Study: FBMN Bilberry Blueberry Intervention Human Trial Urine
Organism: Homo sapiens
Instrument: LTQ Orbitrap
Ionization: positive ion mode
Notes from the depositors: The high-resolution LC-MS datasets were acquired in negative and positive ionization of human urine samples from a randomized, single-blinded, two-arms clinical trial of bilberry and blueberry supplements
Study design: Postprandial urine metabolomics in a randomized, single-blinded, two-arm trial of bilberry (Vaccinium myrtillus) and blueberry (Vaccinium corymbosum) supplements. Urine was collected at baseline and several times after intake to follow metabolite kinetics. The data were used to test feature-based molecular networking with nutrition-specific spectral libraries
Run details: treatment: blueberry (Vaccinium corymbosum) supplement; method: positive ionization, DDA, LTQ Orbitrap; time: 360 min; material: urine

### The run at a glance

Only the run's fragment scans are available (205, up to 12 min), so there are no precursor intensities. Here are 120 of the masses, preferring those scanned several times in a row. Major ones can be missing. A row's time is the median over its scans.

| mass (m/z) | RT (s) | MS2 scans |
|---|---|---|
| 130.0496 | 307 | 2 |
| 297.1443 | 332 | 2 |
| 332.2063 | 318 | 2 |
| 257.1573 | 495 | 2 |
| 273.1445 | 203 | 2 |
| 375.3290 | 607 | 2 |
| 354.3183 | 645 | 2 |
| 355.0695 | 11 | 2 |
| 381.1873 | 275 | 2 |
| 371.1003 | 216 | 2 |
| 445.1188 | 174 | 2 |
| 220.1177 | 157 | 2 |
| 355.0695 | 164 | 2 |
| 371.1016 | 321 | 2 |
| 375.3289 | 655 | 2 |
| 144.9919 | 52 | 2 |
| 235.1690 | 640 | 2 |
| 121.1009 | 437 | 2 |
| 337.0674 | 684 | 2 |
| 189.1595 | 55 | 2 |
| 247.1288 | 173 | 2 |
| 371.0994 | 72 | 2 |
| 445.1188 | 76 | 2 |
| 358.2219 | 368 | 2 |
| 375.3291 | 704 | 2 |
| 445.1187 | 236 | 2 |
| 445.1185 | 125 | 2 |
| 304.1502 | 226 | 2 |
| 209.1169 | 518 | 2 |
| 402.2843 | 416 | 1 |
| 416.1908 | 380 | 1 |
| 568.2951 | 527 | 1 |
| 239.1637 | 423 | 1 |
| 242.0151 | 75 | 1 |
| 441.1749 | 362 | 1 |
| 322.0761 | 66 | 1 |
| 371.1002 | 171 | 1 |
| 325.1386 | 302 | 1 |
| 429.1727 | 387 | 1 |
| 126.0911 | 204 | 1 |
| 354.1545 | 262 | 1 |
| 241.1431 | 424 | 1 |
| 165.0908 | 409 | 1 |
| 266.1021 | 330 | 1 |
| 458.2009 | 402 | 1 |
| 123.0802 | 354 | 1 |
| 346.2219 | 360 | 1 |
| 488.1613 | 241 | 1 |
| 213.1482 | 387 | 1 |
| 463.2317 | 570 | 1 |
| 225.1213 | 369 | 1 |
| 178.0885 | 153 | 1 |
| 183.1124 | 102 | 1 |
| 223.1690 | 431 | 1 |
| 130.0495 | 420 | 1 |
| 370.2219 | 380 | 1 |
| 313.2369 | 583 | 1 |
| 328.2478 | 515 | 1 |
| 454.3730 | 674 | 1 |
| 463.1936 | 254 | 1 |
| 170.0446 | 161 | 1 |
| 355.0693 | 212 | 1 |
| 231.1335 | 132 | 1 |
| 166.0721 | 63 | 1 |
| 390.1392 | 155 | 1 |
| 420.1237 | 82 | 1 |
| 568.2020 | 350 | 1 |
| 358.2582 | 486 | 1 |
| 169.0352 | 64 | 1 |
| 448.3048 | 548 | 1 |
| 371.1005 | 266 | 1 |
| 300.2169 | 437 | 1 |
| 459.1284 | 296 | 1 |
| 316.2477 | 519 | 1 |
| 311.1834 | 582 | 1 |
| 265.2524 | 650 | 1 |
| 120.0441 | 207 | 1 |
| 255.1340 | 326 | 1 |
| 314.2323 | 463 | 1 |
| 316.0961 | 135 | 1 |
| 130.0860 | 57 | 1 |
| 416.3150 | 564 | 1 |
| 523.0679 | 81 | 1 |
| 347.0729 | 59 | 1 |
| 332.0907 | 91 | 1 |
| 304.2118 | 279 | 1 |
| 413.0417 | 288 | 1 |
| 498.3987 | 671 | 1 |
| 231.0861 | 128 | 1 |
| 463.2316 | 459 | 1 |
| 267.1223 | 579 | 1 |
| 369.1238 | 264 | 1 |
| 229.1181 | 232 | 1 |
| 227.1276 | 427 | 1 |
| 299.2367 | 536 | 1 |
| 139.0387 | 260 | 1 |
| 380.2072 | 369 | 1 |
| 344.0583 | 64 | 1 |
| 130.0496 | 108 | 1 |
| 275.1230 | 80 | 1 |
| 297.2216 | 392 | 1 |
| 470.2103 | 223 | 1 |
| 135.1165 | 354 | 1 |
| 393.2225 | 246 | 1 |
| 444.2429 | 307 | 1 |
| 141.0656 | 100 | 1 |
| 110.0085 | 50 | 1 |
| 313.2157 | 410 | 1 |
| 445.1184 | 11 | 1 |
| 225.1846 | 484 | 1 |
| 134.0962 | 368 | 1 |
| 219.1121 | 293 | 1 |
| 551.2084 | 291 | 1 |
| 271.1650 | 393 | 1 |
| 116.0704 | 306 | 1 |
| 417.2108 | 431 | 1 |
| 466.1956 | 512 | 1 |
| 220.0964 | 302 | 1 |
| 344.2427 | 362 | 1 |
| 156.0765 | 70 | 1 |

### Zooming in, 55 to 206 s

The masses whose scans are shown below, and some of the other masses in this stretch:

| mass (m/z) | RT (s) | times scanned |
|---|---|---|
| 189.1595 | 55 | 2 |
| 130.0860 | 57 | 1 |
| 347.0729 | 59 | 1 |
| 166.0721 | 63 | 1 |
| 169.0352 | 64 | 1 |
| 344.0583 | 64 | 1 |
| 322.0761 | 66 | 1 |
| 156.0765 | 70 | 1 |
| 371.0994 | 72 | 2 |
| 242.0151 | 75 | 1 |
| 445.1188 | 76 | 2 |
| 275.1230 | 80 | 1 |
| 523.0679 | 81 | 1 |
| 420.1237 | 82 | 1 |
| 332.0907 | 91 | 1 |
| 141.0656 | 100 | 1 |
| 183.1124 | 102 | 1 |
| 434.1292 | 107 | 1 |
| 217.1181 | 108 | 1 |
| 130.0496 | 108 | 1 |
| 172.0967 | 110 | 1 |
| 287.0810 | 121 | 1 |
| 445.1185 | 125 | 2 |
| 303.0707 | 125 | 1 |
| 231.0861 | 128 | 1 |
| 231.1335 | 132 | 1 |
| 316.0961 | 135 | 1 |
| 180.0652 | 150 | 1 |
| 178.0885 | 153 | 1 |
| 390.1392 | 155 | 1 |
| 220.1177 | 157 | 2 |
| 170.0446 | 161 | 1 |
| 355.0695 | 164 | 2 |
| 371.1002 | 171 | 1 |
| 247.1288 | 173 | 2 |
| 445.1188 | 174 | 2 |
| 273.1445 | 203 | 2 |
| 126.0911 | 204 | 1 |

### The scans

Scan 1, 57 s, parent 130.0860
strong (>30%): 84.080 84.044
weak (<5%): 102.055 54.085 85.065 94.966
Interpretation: The ion is C6H12NO2+. (p = 1.00).
Fragment ions: m/z 84.044 C4H6NO+ | m/z 84.080 C5H10N+ | m/z 85.065 C5H9O+ | m/z 102.055 C4H8NO2+

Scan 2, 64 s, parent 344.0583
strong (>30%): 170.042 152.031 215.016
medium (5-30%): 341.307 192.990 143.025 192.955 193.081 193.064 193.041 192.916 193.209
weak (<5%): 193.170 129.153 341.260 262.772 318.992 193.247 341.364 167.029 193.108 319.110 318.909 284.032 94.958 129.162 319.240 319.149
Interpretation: The ion is C11H15NNaO10+. (p = 0.91). Class: Carboxylic acids and derivatives.
Fragment ions: m/z 152.031 C5H7NNaO3+ | m/z 170.042 C5H9NNaO4+ | m/z 215.016 C6H8NaO7+

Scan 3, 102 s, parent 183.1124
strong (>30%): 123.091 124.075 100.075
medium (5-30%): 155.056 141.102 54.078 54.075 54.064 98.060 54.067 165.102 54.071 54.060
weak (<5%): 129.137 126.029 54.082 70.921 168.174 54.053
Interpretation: Ion C9H15N2O2+, likely [M+H]+ of C9H14N2O2; structure open. This scan alone may not settle the call. (p = 0.76).
Fragment ions: m/z 98.060 C5H8NO+ | m/z 100.075 C5H10NO+ | m/z 123.091 C7H11N2+ | m/z 124.075 C7H10NO+ | m/z 141.102 C7H13N2O+ | m/z 165.102 C9H13N2O+

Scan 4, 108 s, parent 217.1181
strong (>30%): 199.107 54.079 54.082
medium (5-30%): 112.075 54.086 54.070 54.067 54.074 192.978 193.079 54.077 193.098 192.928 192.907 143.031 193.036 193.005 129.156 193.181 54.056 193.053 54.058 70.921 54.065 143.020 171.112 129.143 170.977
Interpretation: The ion is C9H17N2O4+. This scan alone may not settle the call. Much of the strong signal is not assigned to this ion.

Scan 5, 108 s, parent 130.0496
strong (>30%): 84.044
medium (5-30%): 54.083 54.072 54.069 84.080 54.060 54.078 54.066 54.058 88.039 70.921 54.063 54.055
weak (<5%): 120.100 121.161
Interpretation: The ion is C5H8NO3+. This scan alone may not settle the call. Much of the strong signal is not assigned to this ion.

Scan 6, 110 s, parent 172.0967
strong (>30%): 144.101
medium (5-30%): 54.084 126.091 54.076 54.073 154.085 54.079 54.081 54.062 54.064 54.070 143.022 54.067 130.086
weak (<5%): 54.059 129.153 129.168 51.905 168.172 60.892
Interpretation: Ion C8H14NO3+, likely [M+H]+ of C8H13NO3; structure open. (p = 0.79).
Fragment ions: m/z 126.091 C7H12NO+ | m/z 130.086 C6H12NO2+ | m/z 144.101 C7H14NO2+ | m/z 154.085 C8H12NO2+

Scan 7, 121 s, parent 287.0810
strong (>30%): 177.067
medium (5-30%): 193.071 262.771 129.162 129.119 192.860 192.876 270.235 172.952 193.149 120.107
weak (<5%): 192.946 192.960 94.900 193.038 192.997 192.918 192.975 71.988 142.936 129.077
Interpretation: Tentative composition C9H21O6P2+. This scan alone may not settle the call. (p = 0.72).
Structure candidates for C9H20O6P2 [M+H]+, most likely first: CCC1(COP(C)(=O)OC)COP(C)(=O)OC1 0.24 | not listed 0.76
Fragment ions: m/z 177.067 C7H14O3P+ | m/z 193.038 C3H15O5P2+

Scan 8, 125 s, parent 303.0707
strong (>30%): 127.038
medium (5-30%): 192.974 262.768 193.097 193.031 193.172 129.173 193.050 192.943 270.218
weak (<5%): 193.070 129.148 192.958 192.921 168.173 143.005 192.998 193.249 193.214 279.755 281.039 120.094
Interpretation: Tentative composition C12H15O9+. Another ion of the same compound would help confirm this. (p = 0.74).
Fragment ions: m/z 127.038 C6H7O3+

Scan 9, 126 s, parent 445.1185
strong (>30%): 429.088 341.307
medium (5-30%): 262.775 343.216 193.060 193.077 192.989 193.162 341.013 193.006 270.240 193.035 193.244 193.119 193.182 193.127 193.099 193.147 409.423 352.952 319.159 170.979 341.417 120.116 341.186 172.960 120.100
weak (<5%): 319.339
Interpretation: Reads as siloxane background ion. This scan alone may not settle the call. (p = 0.93)

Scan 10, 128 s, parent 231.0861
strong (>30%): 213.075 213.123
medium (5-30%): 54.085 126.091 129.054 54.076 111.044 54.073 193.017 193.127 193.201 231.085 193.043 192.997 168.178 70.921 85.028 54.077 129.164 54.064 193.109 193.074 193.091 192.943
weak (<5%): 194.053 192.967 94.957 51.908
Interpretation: Tentative composition C10H15O6+. Much of the strong signal is not assigned to this ion.

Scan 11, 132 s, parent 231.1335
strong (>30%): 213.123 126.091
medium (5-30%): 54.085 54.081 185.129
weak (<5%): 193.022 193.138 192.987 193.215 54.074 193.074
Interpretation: Ion C10H19N2O4+, likely [M+H]+ of C10H18N2O4; structure open. (p = 0.81). Class: Carboxylic acids and derivatives. This scan alone may not settle the call.
Structure candidates for C10H18N2O4 [M+H]+, most likely first: N,N'-Diacetyl-lysine, CC(=O)NCCCCC(NC(C)=O)C(=O)O 0.41 | not listed 0.59
Fragment ions: m/z 126.091 C7H12NO+ | m/z 185.129 C9H17N2O2+ | m/z 213.123 C10H17N2O3+

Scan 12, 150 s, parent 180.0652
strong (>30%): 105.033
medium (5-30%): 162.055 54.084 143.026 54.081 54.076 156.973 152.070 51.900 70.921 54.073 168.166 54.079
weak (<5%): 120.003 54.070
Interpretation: [M+H]+ of C9H9NO3; best candidate, uncertain: Hippuric acid, O=C(O)CNC(=O)c1ccccc1. This scan alone may not settle the call. (p = 0.59).
Structure candidates for C9H9NO3 [M+H]+, most likely first: Hippuric acid, O=C(O)CNC(=O)c1ccccc1 0.59 | not listed 0.41
Fragment ions: m/z 105.033 C7H5O+ | m/z 152.070 C8H10NO2+ | m/z 162.055 C9H8NO2+

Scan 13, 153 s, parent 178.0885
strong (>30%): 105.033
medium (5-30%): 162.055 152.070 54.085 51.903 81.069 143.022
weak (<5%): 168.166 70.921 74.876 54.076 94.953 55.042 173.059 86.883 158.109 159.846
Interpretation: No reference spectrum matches. No formula scored well.

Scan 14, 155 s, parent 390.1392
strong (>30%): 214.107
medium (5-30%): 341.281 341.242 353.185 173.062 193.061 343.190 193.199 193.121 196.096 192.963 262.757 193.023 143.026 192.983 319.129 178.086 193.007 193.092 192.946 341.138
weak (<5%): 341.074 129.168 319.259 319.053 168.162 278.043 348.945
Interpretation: Tentative composition C16H24NO10+. (p = 0.57).
Fragment ions: m/z 178.086 C10H12NO2+ | m/z 196.096 C10H14NO3+ | m/z 214.107 C10H16NO4+

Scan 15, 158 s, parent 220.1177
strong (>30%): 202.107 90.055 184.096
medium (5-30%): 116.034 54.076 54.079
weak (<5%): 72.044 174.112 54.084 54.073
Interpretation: Likely pantothenic acid, CC(C)(CO)C(O)C(=O)NCCC(=O)O (C9H17NO5, [M+H]+). (p = 0.77).
Structure candidates for C9H17NO5 [M+H]+, most likely first: pantothenic acid, CC(C)(CO)C(O)C(=O)NCCC(=O)O 0.77 | CC(C)(CO)C(O)C(=O)OCCC(N)=O 0.03 | not listed 0.20
Fragment ions: m/z 72.044 C3H6NO+ | m/z 90.055 C3H8NO2+ | m/z 116.034 C4H6NO3+ (piece *C(=O)NCCC(=O)O) | m/z 174.112 C8H16NO3+ | m/z 184.096 C9H14NO3+ | m/z 202.107 C9H16NO4+

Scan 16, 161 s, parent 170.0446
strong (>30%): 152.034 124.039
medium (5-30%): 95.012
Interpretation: Likely N-(2-furoyl)glycine, O=C(O)CNC(=O)c1ccco1 (C7H7NO4, [M+H]+). (p = 0.76).
Structure candidates for C7H7NO4 [M+H]+, most likely first: N-(2-furoyl)glycine, O=C(O)CNC(=O)c1ccco1 0.76 | not listed 0.24
Fragment ions: m/z 95.012 C5H3O2+ (piece *C(=O)c1ccco1) | m/z 124.039 C6H6NO2+ | m/z 152.034 C7H6NO3+

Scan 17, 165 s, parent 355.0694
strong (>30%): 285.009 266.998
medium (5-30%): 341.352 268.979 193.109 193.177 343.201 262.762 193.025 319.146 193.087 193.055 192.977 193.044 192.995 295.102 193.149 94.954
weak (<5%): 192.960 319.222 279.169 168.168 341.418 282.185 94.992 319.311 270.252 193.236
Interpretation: Reads as siloxane background ion. This scan alone may not settle the call. (p = 0.93)

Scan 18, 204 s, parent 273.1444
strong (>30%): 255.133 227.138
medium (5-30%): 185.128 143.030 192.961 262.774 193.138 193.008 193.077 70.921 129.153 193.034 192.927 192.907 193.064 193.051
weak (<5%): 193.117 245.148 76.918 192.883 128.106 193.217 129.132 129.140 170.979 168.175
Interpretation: The ion is C12H21N2O5+. (p = 0.99).
Fragment ions: m/z 128.106 C7H14NO+ | m/z 185.128 C9H17N2O2+ | m/z 227.138 C11H19N2O3+ | m/z 255.133 C12H19N2O4+

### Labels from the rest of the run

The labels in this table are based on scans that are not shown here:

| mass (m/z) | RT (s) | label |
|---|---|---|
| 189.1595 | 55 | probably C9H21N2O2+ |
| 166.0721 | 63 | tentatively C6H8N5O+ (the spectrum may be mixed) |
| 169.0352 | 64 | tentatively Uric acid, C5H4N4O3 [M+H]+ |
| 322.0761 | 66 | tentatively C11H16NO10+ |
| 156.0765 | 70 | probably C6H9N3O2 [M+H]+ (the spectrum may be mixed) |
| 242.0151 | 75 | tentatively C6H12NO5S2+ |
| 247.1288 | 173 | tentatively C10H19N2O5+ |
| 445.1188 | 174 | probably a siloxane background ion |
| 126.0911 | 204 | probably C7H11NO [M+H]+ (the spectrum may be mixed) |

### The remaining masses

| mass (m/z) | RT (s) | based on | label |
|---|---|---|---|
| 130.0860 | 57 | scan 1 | C6H12NO2+ |
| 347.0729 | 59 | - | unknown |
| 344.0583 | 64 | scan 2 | C11H15NNaO10+ |
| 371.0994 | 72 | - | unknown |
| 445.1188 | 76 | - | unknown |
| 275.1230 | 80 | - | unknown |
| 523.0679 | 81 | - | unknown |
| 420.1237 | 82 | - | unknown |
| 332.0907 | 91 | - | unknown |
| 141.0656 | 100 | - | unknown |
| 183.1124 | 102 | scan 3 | probably C9H14N2O2 [M+H]+ |
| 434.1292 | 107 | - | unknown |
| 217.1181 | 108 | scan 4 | probably C9H17N2O4+ (the spectrum may be mixed) |
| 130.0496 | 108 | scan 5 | probably C5H8NO3+ (the spectrum may be mixed) |
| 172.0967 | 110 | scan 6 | probably C8H13NO3 [M+H]+ |
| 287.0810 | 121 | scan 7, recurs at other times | tentatively C9H21O6P2+ (perhaps background, or a peak's tail) |
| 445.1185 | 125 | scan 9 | probably a siloxane background ion |
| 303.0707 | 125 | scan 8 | tentatively C12H15O9+ |
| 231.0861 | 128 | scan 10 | tentatively C10H15O6+ (the spectrum may be mixed) |
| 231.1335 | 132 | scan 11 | probably C10H18N2O4 [M+H]+ |
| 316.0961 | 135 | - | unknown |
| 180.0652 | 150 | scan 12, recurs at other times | tentatively Hippuric acid, C9H9NO3 [M+H]+ (perhaps background, or a peak's tail) |
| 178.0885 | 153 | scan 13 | unknown |
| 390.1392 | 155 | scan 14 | tentatively C16H24NO10+ |
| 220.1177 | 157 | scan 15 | likely pantothenic acid, C9H17NO5 [M+H]+ |
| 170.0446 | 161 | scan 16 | likely N-(2-furoyl)glycine, C7H7NO4 [M+H]+ |
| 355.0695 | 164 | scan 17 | probably a siloxane background ion |
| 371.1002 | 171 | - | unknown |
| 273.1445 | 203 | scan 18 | C12H21N2O5+ |